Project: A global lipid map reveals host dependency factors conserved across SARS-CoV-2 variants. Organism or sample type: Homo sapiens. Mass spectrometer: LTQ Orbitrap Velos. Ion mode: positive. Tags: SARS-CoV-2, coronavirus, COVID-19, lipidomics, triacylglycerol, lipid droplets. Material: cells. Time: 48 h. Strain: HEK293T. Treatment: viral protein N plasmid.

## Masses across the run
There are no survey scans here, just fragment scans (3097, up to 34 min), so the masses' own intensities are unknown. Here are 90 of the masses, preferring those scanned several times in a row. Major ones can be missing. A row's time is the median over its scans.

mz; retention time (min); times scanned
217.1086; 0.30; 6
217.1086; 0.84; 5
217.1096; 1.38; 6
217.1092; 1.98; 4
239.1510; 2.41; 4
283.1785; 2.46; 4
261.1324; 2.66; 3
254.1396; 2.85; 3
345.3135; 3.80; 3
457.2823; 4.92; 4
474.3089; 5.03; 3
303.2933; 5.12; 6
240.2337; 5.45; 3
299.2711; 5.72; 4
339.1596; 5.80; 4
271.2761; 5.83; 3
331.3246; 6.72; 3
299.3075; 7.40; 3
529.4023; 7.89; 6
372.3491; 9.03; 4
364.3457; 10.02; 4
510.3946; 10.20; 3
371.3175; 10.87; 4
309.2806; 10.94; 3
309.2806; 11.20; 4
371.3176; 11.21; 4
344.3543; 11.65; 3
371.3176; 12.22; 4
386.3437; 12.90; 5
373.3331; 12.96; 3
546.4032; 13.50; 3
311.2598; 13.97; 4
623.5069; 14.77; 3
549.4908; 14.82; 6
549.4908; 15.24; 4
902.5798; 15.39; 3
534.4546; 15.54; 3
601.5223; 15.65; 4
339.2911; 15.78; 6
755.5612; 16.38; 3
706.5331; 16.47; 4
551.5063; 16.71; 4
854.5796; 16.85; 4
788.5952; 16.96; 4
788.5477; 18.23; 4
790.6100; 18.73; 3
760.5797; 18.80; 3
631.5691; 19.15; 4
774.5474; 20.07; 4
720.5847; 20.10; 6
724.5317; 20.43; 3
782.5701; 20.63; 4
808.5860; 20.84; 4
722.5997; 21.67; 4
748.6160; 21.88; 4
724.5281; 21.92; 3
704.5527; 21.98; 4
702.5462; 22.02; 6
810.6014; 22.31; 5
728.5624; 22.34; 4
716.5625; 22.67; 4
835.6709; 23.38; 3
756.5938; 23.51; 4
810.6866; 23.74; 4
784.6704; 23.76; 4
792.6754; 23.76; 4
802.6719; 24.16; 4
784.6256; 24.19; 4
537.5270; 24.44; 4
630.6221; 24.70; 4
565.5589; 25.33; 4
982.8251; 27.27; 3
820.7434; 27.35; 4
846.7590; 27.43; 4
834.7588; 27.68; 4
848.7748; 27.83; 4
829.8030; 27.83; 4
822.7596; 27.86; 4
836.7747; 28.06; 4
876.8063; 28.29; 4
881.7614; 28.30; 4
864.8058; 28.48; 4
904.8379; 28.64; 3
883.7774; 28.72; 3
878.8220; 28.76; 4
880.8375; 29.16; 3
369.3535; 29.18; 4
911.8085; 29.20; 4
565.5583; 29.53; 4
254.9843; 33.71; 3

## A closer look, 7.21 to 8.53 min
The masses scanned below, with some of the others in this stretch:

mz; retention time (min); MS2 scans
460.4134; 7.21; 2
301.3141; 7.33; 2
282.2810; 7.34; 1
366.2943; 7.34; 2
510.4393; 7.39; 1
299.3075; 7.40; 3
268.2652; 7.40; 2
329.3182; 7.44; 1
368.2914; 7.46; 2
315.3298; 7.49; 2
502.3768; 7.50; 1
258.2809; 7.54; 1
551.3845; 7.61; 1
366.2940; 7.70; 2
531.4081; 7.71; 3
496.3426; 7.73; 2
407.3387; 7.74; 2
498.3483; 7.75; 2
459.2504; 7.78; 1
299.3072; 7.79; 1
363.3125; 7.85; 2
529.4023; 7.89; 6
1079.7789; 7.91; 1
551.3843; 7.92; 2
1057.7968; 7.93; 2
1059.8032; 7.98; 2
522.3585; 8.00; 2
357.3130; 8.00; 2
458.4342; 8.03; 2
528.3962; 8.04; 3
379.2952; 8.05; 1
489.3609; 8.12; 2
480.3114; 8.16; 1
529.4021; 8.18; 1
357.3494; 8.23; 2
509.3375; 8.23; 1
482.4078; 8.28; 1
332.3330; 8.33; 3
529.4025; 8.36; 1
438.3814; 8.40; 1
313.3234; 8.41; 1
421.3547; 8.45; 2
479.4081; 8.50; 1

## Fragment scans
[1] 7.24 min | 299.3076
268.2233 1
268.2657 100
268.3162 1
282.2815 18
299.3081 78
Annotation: Likely formula C18H38N2O ([M+H]+, ion C18H39N2O+).
Fragment ions:
- m/z 268.2657 C17H34NO+
- m/z 282.2815 C18H36NO+
- m/z 299.3081 C18H39N2O+ precursor
Candidates for C18H38N2O [M+H]+, with the chance of each:
- N-[3-(methylamino)propyl]tetradecanamide, CCCCCCCCCCCCCC(=O)NCCCNC, p=0.42
- something else, p=0.58

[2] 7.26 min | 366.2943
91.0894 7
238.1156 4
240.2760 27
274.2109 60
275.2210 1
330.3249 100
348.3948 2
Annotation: Composition C23H41ClN+; not identified further. A better scan would help confirm this. Some main peaks are unassigned, so the spectrum may be mixed.

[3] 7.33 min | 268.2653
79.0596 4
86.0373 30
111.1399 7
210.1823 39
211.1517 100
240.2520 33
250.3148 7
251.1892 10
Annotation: Ion formula probably C17H34NO+. A better scan would help confirm this. Some main peaks are unassigned, so the spectrum may be mixed.

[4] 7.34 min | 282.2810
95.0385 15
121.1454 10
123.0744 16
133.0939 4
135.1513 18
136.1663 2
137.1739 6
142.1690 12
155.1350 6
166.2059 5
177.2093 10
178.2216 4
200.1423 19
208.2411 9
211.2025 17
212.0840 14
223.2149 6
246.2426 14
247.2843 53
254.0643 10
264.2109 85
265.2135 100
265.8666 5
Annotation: Elutes with scan 1, and together they fit one molecule, C18H38N2O, as [M+H]+ there and [M+H-NH3]+ here. So this ion is probably C18H36NO+.

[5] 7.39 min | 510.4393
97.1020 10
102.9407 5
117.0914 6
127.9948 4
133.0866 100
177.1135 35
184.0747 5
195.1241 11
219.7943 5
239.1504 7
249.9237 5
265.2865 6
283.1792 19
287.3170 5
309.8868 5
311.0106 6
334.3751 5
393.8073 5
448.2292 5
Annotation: Tentatively CCCCCCCCCCCCCCCOCCOCCOCCOCCOCCOCCO or a related isomer (C27H56O7, [M+NH4]+).
Fragment ions:
- m/z 97.1020 C7H13+
- m/z 117.0914 C6H13O2+
- m/z 195.1241 C8H19O5+
- m/z 239.1504 C10H23O6+
Candidates for C27H56O7 [M+NH4]+, with the chance of each:
- CCCCCCCCCCCCCCCOCCOCCOCCOCCOCCOCCO, p=0.26
- something else, p=0.74

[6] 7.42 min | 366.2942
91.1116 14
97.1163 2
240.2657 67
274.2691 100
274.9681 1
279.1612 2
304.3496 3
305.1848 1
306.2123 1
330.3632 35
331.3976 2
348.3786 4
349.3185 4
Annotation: Composition C23H41ClN+; not identified further. A better scan would help confirm this. Some main peaks are unassigned, so the spectrum may be mixed.

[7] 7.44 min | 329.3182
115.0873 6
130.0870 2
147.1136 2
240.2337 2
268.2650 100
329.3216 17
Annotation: Composition C19H41N2O2+; not identified further.
Fragment ions:
- m/z 115.0873 C5H11N2O+
- m/z 268.2650 C17H34NO+
- m/z 329.3216 C19H41N2O2+ precursor
Candidates for C19H40N2O2 [M+H]+, with the chance of each:
- N,N-dimethyl-3-(tetradecanoylamino)propan-1-amine oxide, CCCCCCCCCCCCCC(=O)NCCC[N+](C)(C)[O-], p=0.28
- something else, p=0.72

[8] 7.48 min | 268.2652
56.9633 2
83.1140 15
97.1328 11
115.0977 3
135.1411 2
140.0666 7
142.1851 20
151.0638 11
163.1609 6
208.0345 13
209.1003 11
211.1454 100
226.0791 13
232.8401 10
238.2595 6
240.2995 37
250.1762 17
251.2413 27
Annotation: Ion formula probably C17H34NO+. A better scan would help confirm this. Some main peaks are unassigned, so the spectrum may be mixed.

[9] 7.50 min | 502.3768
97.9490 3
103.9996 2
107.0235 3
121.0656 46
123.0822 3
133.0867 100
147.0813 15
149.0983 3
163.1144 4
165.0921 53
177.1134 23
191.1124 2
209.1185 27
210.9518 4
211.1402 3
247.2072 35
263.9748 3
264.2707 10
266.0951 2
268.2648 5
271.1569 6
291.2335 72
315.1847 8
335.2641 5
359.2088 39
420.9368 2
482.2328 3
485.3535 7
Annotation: Tentatively CCCCCCCCCc1ccc(OCCOCCOCCOCCOCCOCCO)cc1 or a related isomer (C27H48O7, [M+NH4]+). Class: Benzene and substituted derivatives.
Fragment ions:
- m/z 121.0656 C8H9O+
- m/z 147.0813 C10H11O+
- m/z 165.0921 C10H13O2+
- m/z 209.1185 C12H17O3+
- m/z 247.2072 C17H27O+
- m/z 264.2707 C18H34N+
- m/z 268.2648 C17H34NO+
- m/z 359.2088 C18H31O7+
Candidates for C27H48O7 [M+NH4]+, with the chance of each:
- CCCCCCCCCc1ccc(OCCOCCOCCOCCOCCOCCO)cc1, p=0.37
- CCCCCCC(C)(C)c1ccc(OCCOCCOCCOCCOCCOCCO)cc1, p=0.29
- CCC(C)CCC(CC)c1ccc(OCCOCCOCCOCCOCCOCCO)cc1, p=0.04
- something else, p=0.30

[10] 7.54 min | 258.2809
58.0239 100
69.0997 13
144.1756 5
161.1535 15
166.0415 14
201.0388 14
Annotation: Ion formula probably C16H36NO+. A better scan would help confirm this. Some main peaks are unassigned, so the spectrum may be mixed.

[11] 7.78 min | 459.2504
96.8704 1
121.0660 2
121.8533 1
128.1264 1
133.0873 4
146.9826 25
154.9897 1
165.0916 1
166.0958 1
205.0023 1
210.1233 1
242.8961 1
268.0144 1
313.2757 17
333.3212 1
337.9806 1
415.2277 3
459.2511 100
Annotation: Likely formula C21H41O7P ([M+Na]+, ion C21H41NaO7P+). Class: Glycerophospholipids.
Fragment ions:
- m/z 121.0660 C8H9O+
- m/z 133.0873 C6H13O3+
- m/z 146.9826 C2H5NaO4P+
- m/z 165.0916 C10H13O2+
- m/z 313.2757 C19H37O3+
- m/z 459.2511 C21H41NaO7P+ precursor
Candidates for C21H41O7P [M+Na]+, with the chance of each:
- C=COP(=O)(O)OCC(O)COC(=O)CCCCCCCCCCCCCCC, p=0.25
- CCCCCCCCCCCCCCCC(=O)OCC(O)COP1(=O)OCCO1 (in silico), p=0.10
- something else, p=0.65

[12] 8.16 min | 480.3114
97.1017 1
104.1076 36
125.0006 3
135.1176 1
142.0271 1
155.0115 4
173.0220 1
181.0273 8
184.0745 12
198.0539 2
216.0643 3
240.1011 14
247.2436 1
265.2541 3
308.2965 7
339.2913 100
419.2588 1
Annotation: Composition C23H47NO7P+; not identified further. Class: Glycerophospholipids.
Fragment ions:
- m/z 104.1076 C5H14NO+
- m/z 155.0115 C3H8O5P+
- m/z 181.0273 C5H10O5P+
- m/z 184.0745 C5H15NO4P+
- m/z 240.1011 C8H19NO5P+
- m/z 308.2965 C20H38NO+
- m/z 339.2913 C21H39O3+

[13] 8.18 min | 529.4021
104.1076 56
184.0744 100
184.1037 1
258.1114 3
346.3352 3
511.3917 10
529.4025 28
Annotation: Level 4: C32H53N2O4+.
Fragment ions:
- m/z 104.1076 C5H14NO+
- m/z 511.3917 C32H51N2O3+
- m/z 529.4025 C32H53N2O4+ precursor

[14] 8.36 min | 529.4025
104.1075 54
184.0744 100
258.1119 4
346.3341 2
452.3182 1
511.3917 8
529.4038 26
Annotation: Level 4: C32H53N2O4+.
Fragment ions:
- m/z 104.1075 C5H14NO+
- m/z 511.3917 C32H51N2O3+
- m/z 529.4038 C32H53N2O4+ precursor

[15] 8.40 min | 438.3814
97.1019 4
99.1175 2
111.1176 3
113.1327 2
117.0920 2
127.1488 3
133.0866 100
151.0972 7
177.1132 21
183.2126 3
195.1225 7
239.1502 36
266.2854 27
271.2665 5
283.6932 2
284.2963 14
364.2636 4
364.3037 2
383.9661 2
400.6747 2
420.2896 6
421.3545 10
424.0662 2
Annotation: Likely formula C23H48O6 ([M+NH4]+, ion C23H52NO6+). Class: Organooxygen compounds.
Fragment ions:
- m/z 151.0972 C6H15O4+
- m/z 239.1502 C10H23O6+
- m/z 421.3545 C23H49O6+
Candidates for C23H48O6 [M+NH4]+, with the chance of each:
- 2-[2-[2-[2-(2-tridecoxyethoxy)ethoxy]ethoxy]ethoxy]ethanol, CCCCCCCCCCCCCOCCOCCOCCOCCOCCO, p=0.21
- something else, p=0.79

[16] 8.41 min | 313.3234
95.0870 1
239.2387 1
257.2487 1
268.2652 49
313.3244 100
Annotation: Likely formula C19H40N2O ([M+H]+, ion C19H41N2O+).
Fragment ions:
- m/z 268.2652 C17H34NO+
- m/z 313.3244 C19H41N2O+ precursor
Candidates for C19H40N2O [M+H]+, with the chance of each:
- N-[3-(dimethylamino)propyl]tetradecanamide, CCCCCCCCCCCCCC(=O)NCCCN(C)C, p=0.40
- N-[2-(dimethylamino)ethyl]pentadecanamide, CCCCCCCCCCCCCCC(=O)NCCN(C)C, p=0.07
- N-[2-(dimethylamino)ethyl]-N-methyltetradecanamide, CCCCCCCCCCCCCC(=O)N(C)CCN(C)C, p=0.05
- N-[3-(dimethylamino)propyl]-2-hexyloctanamide, CCCCCCC(CCCCCC)C(=O)NCCCN(C)C, p=0.05
- something else, p=0.43

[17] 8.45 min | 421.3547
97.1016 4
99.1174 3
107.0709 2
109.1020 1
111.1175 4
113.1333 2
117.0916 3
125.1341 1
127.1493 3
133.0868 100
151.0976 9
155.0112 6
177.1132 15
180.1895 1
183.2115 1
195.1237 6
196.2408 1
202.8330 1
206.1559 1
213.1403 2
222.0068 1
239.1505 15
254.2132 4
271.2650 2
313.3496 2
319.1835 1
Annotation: Elutes with scan 15, and the two masses fit one molecule, C23H48O6, as [M+NH4]+ there and [M+H]+ here. That would make the ion C23H49O6+.
Fragment ions:
- m/z 97.1016 C7H13+
- m/z 111.1175 C8H15+
- m/z 151.0976 C6H15O4+
- m/z 195.1237 C8H19O5+
- m/z 239.1505 C10H23O6+
Candidates for C23H48O6 [M+H]+, with the chance of each:
- 2-[2-[2-[2-(2-tridecoxyethoxy)ethoxy]ethoxy]ethoxy]ethanol, CCCCCCCCCCCCCOCCOCCOCCOCCOCCO, p=0.23
- CC(C)CCCCCCCCCCOCCOCCOCCOCCOCCO, p=0.12
- something else, p=0.65

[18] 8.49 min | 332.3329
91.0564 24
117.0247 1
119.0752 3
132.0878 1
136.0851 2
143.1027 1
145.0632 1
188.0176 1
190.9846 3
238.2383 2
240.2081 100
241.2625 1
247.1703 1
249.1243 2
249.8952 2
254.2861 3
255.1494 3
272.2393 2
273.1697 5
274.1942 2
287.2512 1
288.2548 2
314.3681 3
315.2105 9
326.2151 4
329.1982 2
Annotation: Ion formula probably C23H42N+. A better scan would help confirm this. Some main peaks are unassigned, so the spectrum may be mixed.

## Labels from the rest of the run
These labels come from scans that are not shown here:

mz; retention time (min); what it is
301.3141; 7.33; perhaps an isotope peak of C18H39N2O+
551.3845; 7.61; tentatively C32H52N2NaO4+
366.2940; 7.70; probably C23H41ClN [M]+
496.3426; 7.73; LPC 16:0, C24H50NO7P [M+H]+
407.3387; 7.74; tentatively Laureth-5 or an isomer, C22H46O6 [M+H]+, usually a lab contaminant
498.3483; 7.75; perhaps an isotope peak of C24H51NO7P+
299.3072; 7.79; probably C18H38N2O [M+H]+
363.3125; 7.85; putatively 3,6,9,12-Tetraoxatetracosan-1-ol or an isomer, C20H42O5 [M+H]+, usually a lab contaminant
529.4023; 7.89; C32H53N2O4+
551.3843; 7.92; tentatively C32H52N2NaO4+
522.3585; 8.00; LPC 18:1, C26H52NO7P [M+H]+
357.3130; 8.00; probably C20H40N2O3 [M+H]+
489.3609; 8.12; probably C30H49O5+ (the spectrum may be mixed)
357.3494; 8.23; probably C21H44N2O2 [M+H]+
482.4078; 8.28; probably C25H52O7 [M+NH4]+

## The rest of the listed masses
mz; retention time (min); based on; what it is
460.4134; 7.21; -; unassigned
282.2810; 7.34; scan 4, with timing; probably [M+H-NH3]+ of the molecule that gives 299.3075 (C18H38N2O)
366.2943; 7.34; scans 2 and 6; probably C23H41ClN+ (the spectrum may be mixed)
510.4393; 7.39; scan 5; tentatively CCCCCCCCCCCCCCCOCCOCCOCCOCCOCCOCCO or an isomer, C27H56O7 [M+NH4]+, usually a lab contaminant
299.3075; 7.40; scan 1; probably C18H38N2O [M+H]+
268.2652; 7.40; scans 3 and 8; tentatively C17H34NO+ (the spectrum may be mixed)
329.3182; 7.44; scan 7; C19H41N2O2+
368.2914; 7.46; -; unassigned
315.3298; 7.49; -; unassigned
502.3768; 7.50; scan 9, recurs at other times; tentatively CCCCCCCCCc1ccc(OCCOCCOCCOCCOCCOCCO)cc1 or an isomer, C27H48O7 [M+NH4]+, usually a lab contaminant (perhaps background, or a peak's tail)
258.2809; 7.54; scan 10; tentatively C16H36NO+ (the spectrum may be mixed)
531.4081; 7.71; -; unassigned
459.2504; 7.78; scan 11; probably C21H41O7P [M+Na]+
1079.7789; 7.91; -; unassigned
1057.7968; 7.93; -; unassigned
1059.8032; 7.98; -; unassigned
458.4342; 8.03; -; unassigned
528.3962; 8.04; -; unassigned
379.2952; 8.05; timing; probably [M+Na]+ of the molecule that gives 357.3130 (C20H40N2O3)
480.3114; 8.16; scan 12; C23H47NO7P+
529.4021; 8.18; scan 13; C32H53N2O4+
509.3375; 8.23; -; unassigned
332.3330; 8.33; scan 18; tentatively C23H42N+ (the spectrum may be mixed)
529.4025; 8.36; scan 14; C32H53N2O4+
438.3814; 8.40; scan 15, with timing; probably [M+NH4]+ of the molecule that gives 421.3547 (C23H48O6)
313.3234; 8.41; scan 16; probably C19H40N2O [M+H]+
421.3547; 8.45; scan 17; probably C23H48O6 [M+H]+
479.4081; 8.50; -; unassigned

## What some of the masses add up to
- At 7.40 min, 2 masses probably come from one molecule, C18H38N2O: 299.3075 [M+H]+ and 282.2810 [M+H-NH3]+.
- At 8.00 min, 2 masses probably come from one molecule, C20H40N2O3: 357.3130 [M+H]+ and 379.2952 [M+Na]+.
- At 8.45 min, 2 masses probably come from one molecule, C23H48O6: 421.3547 [M+H]+ and 438.3814 [M+NH4]+.